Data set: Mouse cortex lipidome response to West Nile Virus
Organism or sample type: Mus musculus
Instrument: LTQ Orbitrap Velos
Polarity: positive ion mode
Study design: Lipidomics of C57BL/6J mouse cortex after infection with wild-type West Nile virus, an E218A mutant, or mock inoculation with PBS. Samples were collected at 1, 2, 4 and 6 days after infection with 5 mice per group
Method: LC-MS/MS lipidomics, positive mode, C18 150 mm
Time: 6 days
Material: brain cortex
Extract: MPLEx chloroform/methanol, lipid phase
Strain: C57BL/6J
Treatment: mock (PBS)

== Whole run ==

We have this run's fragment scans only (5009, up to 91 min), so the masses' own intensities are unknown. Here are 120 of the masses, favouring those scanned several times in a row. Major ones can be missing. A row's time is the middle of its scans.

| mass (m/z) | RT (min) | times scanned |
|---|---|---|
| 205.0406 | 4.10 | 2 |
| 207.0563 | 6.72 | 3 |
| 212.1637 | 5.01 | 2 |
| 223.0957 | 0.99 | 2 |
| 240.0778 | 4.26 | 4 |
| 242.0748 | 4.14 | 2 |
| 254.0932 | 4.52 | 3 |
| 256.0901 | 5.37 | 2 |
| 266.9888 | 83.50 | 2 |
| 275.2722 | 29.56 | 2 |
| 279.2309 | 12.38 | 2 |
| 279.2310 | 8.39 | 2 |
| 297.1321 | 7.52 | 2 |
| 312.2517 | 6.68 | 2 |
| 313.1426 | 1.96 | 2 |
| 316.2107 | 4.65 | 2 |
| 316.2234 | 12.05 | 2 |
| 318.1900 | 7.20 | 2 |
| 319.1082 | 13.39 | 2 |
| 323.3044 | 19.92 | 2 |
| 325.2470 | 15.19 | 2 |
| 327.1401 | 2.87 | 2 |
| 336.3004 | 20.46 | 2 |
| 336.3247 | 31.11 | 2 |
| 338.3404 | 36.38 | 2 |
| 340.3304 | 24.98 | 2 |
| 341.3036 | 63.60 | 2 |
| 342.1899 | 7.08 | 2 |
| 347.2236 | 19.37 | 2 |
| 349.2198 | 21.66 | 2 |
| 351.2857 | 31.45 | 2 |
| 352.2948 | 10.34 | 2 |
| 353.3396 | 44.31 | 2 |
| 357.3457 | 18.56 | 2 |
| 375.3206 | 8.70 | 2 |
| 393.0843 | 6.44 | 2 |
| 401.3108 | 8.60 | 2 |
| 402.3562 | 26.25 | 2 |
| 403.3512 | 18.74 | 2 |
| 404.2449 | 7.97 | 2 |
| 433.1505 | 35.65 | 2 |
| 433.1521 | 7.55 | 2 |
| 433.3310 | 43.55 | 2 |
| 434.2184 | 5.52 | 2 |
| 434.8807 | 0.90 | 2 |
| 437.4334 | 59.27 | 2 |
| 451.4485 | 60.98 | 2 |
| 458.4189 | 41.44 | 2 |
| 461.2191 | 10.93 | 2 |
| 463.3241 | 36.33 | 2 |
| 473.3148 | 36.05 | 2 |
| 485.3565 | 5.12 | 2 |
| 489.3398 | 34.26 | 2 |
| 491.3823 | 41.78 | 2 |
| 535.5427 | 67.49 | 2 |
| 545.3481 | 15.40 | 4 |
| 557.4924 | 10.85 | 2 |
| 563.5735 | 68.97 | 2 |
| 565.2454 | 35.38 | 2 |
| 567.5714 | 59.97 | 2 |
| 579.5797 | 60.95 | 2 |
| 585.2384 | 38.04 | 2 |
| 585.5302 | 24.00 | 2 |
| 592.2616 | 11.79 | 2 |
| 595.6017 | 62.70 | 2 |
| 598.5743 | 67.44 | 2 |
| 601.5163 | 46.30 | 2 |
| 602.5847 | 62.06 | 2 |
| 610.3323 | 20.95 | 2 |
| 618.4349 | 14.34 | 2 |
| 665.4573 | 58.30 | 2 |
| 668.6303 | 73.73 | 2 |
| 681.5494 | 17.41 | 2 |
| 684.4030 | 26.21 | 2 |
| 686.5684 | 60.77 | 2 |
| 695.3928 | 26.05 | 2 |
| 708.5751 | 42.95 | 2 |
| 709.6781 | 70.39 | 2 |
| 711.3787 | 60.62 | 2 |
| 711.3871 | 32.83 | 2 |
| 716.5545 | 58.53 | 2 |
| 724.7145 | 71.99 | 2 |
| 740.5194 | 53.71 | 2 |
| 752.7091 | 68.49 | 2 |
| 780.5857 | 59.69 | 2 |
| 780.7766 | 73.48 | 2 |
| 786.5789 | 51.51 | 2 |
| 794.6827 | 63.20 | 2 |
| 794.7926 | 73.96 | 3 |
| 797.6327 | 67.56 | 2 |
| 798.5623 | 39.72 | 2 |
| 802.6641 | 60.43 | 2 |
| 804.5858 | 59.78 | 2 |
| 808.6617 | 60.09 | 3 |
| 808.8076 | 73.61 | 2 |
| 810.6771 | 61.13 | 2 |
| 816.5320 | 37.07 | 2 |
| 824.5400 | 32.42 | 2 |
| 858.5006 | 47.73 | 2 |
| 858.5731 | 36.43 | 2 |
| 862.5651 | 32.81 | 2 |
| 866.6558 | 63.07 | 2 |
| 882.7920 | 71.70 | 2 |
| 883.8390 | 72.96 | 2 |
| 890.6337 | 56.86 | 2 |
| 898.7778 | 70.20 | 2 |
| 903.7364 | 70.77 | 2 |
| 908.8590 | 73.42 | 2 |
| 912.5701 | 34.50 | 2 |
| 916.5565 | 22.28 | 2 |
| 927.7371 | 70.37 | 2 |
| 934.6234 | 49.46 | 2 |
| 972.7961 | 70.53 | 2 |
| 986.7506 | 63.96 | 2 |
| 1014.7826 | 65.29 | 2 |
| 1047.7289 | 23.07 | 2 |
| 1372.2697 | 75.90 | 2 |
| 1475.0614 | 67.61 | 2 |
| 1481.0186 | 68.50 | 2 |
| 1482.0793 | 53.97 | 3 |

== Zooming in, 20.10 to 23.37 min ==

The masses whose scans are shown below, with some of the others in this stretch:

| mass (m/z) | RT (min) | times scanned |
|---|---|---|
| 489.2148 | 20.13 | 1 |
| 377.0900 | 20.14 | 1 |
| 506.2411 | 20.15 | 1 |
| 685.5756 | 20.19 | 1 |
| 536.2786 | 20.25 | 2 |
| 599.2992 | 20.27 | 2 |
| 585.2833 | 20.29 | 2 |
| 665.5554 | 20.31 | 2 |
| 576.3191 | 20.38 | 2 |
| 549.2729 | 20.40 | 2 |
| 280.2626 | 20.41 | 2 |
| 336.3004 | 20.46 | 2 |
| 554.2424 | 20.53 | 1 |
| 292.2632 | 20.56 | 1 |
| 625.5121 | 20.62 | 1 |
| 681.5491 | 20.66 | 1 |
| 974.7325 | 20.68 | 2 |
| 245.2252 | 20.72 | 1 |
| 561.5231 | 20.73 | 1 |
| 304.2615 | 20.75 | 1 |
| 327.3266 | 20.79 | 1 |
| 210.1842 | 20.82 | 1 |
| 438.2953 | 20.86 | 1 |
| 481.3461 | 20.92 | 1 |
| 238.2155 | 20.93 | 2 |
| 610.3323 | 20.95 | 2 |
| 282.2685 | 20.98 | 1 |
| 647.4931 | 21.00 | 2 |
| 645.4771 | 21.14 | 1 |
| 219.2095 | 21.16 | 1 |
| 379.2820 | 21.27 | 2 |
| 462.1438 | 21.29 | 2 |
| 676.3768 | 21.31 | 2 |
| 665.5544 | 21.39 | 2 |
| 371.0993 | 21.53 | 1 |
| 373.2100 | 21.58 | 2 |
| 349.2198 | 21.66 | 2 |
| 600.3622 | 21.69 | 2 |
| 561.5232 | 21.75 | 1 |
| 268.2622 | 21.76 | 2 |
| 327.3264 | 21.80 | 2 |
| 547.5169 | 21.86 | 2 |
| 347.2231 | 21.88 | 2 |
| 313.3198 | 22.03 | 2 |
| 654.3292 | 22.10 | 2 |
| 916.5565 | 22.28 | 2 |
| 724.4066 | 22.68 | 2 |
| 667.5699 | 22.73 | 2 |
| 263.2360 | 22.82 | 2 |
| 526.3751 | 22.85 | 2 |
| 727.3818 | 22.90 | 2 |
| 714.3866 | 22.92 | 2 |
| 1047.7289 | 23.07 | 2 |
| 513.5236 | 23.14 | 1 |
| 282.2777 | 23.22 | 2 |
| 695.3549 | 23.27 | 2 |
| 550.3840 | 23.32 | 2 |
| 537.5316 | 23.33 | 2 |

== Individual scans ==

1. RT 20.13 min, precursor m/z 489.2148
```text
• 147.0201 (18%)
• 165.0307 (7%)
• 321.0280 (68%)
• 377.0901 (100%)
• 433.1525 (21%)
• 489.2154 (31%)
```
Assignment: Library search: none. Formula candidates: C23H39O7P2+, score 0.35; C28H35NaO4P+, score 0.09. Precursor loses C4H8 to 433.1525.

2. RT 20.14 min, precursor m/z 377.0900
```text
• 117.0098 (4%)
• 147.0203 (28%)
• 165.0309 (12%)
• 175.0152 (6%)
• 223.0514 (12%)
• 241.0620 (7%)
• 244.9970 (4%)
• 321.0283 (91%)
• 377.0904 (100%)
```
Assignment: Likely metal adduct ion. Confidence 0.66.

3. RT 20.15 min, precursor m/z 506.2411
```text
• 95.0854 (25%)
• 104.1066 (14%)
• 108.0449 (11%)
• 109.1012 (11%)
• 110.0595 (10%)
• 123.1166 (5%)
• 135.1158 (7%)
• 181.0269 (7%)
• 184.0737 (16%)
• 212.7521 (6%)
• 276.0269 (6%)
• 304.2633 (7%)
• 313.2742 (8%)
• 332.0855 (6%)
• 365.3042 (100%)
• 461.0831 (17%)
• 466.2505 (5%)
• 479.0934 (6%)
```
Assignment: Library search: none. No confident formula. Small ions: 123.1166 C9H15+, 110.0595 C6H8NO+, 109.1012 C8H13+, 104.1066 C5H14NO+, 95.0854 C7H11+.

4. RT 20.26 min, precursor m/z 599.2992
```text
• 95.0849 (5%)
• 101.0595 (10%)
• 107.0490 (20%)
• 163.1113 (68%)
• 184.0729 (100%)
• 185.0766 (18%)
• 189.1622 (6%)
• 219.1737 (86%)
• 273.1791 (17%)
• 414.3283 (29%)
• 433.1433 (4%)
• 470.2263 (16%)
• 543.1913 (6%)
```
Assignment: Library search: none. No confident formula. Small ions: 163.1113 C11H15O+, 107.0490 C7H7O+, 101.0595 C5H9O2+.

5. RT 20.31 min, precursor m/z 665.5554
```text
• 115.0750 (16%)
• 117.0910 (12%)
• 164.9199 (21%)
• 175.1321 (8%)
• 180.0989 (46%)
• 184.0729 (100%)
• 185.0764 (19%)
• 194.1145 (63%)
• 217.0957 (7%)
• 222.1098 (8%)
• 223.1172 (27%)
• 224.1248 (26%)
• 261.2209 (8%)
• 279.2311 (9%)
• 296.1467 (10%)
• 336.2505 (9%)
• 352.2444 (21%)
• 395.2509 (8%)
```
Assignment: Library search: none. No confident formula. Small ions: 117.0910 C6H13O2+, 115.0750 C6H11O2+.

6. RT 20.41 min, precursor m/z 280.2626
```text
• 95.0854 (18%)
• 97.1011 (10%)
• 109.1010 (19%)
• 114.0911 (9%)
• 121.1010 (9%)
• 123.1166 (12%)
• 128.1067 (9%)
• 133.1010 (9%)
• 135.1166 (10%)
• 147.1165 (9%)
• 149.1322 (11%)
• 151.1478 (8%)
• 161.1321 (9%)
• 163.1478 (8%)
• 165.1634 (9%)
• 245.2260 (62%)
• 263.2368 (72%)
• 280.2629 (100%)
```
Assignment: Probably FA 18:2 amide, C18H33NO, as [M+H]+. Confidence 0.81.
Annotated peaks:
- 280.2629 C18H34NO+ (precursor)
- 263.2368 C18H31O+ (loss of NH3)
- 245.2260 C18H29+ (loss of H2O + NH3)
- 165.1634 C12H21+
- 163.1478 C12H19+
- 151.1478 C11H19+
- 149.1322 C11H17+
- 147.1165 C11H15+
- 135.1166 C10H15+
- 133.1010 C10H13+
- 128.1067 C7H14NO+
- 123.1166 C9H15+
- 121.1010 C9H13+
- 114.0911 C6H12NO+
- 109.1010 C8H13+
- 97.1011 C7H13+
- 95.0854 C7H11+

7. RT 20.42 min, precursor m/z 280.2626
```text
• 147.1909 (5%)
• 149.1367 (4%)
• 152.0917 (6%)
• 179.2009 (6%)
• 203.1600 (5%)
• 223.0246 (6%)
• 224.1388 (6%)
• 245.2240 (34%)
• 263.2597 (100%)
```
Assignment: Tentatively the lipid FA 18:2 amide (C18H33NO, [M+H]+). Confidence 0.55.

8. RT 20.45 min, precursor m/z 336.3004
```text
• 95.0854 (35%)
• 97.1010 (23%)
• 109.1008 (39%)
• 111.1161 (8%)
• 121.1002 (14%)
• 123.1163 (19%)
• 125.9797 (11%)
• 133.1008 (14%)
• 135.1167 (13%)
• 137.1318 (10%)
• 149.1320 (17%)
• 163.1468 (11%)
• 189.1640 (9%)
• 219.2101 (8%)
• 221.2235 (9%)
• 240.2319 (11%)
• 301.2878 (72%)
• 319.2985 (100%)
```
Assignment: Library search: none. No confident formula. Small ions: 149.1320 C11H17+, 137.1318 C10H17+, 135.1167 C10H15+, 133.1008 C10H13+, 123.1163 C9H15+, 111.1161 C8H15+, 109.1008 C8H13+, 97.1010 C7H13+, 95.0854 C7H11+.

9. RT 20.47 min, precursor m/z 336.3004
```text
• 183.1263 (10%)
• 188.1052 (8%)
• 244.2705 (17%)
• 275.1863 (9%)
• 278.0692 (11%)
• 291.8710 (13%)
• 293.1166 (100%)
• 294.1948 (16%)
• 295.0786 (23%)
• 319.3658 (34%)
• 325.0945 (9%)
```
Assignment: Ion formula probably C20H38N3O+. A better scan would help confirm this.

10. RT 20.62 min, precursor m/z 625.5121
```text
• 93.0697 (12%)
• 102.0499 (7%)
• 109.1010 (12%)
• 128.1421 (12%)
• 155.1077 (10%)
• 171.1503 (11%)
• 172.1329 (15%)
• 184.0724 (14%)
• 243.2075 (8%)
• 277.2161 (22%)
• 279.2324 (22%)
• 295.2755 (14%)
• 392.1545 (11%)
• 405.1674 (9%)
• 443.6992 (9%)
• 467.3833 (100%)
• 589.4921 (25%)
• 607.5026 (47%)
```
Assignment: Likely formula C36H68N2O6 ([M+H]+, ion C36H69N2O6+). Confidence 0.83.
Annotated peaks:
- 607.5026 C36H67N2O5+ (loss of H2O)
- 589.4921 C36H65N2O4+ (loss of 2 H2O)
- 467.3833 C27H51N2O4+
- 279.2324 C18H31O2+
- 277.2161 C18H29O2+
- 172.1329 C9H18NO2+
- 128.1421 C8H18N+
- 109.1010 C8H13+
- 93.0697 C7H9+

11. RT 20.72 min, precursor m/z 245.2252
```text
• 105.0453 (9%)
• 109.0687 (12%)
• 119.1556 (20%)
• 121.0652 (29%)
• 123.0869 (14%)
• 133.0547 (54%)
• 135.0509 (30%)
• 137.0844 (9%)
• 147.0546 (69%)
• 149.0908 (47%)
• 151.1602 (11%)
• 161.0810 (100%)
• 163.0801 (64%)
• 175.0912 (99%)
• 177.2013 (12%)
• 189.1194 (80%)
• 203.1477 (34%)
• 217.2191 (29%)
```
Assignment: The ion is C18H29+. A better scan would help confirm this. Much of the strong signal is not assigned to this ion.

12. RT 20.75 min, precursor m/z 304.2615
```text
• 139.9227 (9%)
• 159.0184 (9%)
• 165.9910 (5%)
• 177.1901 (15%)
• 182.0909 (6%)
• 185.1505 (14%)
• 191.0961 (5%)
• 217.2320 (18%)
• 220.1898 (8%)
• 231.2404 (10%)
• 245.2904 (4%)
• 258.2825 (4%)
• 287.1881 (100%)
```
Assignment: Ion formula probably C20H34NO+. A better scan would help confirm this.

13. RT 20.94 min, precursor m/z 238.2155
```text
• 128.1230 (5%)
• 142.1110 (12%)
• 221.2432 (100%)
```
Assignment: The ion is C15H28NO+. A better scan would help confirm this. Much of the strong signal is not assigned to this ion.

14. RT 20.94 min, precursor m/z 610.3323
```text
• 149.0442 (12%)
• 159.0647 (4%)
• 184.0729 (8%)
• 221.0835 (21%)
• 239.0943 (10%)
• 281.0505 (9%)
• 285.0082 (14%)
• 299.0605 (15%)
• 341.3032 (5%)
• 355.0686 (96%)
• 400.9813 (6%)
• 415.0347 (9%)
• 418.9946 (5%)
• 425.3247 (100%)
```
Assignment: Likely siloxane background ion. Confidence 0.95.

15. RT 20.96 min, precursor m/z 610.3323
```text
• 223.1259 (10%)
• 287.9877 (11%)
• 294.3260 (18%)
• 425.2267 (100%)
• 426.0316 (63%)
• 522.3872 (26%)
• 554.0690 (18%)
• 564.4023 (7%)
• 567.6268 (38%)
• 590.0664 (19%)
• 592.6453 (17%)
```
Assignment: Likely siloxane background ion. A better scan would help confirm this. Confidence 0.93.

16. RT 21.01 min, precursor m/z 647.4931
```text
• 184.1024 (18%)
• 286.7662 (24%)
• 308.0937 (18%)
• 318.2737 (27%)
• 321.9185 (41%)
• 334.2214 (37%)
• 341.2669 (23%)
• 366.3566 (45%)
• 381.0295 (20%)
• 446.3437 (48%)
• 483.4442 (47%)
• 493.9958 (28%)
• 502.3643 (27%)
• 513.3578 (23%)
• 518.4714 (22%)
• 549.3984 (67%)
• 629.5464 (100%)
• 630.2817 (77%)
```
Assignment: Ion formula probably C36H68N2NaO6+. A better scan would help confirm this.

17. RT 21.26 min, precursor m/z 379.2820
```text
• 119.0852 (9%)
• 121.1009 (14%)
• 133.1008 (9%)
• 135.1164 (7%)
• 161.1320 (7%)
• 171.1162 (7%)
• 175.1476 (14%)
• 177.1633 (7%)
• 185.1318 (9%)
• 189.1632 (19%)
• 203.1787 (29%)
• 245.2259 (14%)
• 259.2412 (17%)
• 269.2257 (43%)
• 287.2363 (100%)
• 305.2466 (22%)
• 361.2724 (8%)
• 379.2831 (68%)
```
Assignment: Likely formula C23H38O4 ([M+H]+, ion C23H39O4+). Confidence 1.00.
Annotated peaks:
- 379.2831 C23H39O4+ (precursor)
- 361.2724 C23H37O3+ (loss of H2O)
- 305.2466 C20H33O2+ (loss of C3H6O2)
- 287.2363 C20H31O+ (loss of C3H8O3)
- 269.2257 C20H29+
- 259.2412 C19H31+
- 245.2259 C18H29+
- 203.1787 C15H23+
- 189.1632 C14H21+
- 185.1318 C14H17+
- 177.1633 C13H21+
- 175.1476 C13H19+
- 171.1162 C13H15+
- 161.1320 C12H17+
- 135.1164 C10H15+
- 133.1008 C10H13+
- 121.1009 C9H13+
- 119.0852 C9H11+

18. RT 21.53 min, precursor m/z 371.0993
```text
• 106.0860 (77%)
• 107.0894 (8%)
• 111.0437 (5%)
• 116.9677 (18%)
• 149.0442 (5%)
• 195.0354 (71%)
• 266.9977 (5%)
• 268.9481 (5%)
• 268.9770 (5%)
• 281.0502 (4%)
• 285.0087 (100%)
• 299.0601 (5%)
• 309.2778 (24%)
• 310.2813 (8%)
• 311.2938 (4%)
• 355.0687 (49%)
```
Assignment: Likely siloxane background ion. A better scan would help confirm this. Confidence 0.93.

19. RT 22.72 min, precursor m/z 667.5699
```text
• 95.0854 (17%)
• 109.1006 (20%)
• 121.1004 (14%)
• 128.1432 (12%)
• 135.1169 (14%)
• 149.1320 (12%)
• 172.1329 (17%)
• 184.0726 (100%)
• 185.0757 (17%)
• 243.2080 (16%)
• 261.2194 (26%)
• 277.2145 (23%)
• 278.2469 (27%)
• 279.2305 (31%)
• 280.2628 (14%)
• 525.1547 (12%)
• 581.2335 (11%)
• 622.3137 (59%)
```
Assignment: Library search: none. No confident formula. Small ions: 172.1329 C9H18NO2+, 149.1320 C11H17+, 135.1169 C10H15+, 128.1432 C8H18N+, 121.1004 C9H13+, 109.1006 C8H13+, 95.0854 C7H11+.

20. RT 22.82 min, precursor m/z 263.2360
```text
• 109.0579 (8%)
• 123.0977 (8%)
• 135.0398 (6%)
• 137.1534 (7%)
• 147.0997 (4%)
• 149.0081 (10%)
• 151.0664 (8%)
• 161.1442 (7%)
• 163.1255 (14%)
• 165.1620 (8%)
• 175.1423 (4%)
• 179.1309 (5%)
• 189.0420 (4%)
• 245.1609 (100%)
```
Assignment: The ion is C18H31O+. A better scan would help confirm this. Much of the strong signal is not assigned to this ion.

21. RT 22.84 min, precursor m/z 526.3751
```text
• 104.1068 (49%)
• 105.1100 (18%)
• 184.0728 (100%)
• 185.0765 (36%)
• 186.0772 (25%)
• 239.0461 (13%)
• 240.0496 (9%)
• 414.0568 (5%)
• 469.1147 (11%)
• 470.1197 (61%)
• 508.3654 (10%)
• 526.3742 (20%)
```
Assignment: The ion is C26H55NO7P+. The selected precursor is its M+2 isotope peak.

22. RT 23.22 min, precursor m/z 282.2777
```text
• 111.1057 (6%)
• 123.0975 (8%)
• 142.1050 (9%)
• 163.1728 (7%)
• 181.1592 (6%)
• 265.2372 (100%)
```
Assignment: Ion formula probably C18H36NO+. Much of the strong signal is not assigned to this ion.

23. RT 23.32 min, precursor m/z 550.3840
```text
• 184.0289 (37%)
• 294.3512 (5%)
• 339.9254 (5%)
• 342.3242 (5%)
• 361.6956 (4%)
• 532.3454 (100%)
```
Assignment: The ion is C28H57NO7P+. A better scan would help confirm this.

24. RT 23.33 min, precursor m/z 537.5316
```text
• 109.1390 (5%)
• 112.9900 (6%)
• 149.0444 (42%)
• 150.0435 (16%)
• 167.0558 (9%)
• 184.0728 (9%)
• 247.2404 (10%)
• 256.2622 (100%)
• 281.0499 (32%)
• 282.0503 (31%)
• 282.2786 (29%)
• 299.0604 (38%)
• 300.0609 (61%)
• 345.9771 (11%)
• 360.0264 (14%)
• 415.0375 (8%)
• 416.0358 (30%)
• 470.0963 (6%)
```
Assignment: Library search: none. No confident formula. Small ions: 167.0558 C6H7N4O2+, 149.0444 C5H9O5+.

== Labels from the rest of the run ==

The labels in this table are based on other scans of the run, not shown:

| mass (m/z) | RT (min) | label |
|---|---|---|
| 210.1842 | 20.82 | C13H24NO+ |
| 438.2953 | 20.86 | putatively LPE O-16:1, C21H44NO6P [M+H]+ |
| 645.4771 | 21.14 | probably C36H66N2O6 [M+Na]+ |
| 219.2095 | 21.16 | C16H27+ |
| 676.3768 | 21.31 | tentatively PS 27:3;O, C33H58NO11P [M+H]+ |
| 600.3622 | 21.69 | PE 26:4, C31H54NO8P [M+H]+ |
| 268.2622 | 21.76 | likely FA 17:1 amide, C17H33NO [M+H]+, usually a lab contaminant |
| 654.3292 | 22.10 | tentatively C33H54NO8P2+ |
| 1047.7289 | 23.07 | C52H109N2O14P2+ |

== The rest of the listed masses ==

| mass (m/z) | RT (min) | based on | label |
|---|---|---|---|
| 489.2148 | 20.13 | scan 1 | unlabelled |
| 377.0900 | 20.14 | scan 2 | probably a metal adduct ion |
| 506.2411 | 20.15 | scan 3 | unlabelled |
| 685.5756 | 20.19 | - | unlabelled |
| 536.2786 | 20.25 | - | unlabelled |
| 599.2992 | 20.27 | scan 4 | unlabelled |
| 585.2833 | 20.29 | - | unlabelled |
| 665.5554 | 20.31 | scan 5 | unlabelled |
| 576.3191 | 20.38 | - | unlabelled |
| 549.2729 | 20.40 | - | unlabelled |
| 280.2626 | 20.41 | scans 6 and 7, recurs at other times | likely FA 18:2 amide, C18H33NO [M+H]+ (perhaps background, or a peak's tail) |
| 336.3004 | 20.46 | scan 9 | tentatively C20H38N3O+ |
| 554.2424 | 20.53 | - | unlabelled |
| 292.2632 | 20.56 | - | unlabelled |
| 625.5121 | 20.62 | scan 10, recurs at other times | probably C36H68N2O6 [M+H]+ (perhaps background, or a peak's tail) |
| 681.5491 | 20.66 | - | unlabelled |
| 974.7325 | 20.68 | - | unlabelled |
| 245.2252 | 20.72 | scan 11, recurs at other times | probably C18H29+ (the spectrum may be mixed) (perhaps background, or a peak's tail) |
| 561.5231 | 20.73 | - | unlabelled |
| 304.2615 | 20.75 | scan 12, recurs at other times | tentatively C20H34NO+ (perhaps background, or a peak's tail) |
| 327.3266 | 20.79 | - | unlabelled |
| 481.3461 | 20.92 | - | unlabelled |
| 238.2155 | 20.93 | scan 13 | probably C15H28NO+ (the spectrum may be mixed) |
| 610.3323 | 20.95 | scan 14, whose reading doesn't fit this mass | unlabelled |
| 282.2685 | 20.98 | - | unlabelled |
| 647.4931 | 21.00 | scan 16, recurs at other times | tentatively C36H68N2NaO6+ (perhaps background, or a peak's tail) |
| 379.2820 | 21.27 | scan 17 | probably C23H38O4 [M+H]+ |
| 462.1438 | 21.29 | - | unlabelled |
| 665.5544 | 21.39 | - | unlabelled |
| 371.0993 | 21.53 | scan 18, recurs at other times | probably a siloxane background ion (perhaps background, or a peak's tail) |
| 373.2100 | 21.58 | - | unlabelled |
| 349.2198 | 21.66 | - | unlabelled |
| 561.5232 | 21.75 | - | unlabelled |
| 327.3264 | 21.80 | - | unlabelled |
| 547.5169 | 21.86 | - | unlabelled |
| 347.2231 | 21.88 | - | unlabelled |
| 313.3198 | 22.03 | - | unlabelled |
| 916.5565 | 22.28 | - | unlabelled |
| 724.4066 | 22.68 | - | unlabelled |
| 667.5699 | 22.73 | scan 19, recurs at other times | unlabelled (perhaps background, or a peak's tail) |
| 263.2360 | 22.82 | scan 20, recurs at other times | probably C18H31O+ (the spectrum may be mixed) (perhaps background, or a peak's tail) |
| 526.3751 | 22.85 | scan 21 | perhaps an isotope peak of C26H55NO7P+ |
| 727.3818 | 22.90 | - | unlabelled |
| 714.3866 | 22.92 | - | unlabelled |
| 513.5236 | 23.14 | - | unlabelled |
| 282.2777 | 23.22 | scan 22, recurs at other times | tentatively C18H36NO+ (the spectrum may be mixed) (perhaps background, or a peak's tail) |
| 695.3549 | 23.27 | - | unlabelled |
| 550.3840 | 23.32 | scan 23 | probably C28H57NO7P+ |
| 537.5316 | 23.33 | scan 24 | unlabelled |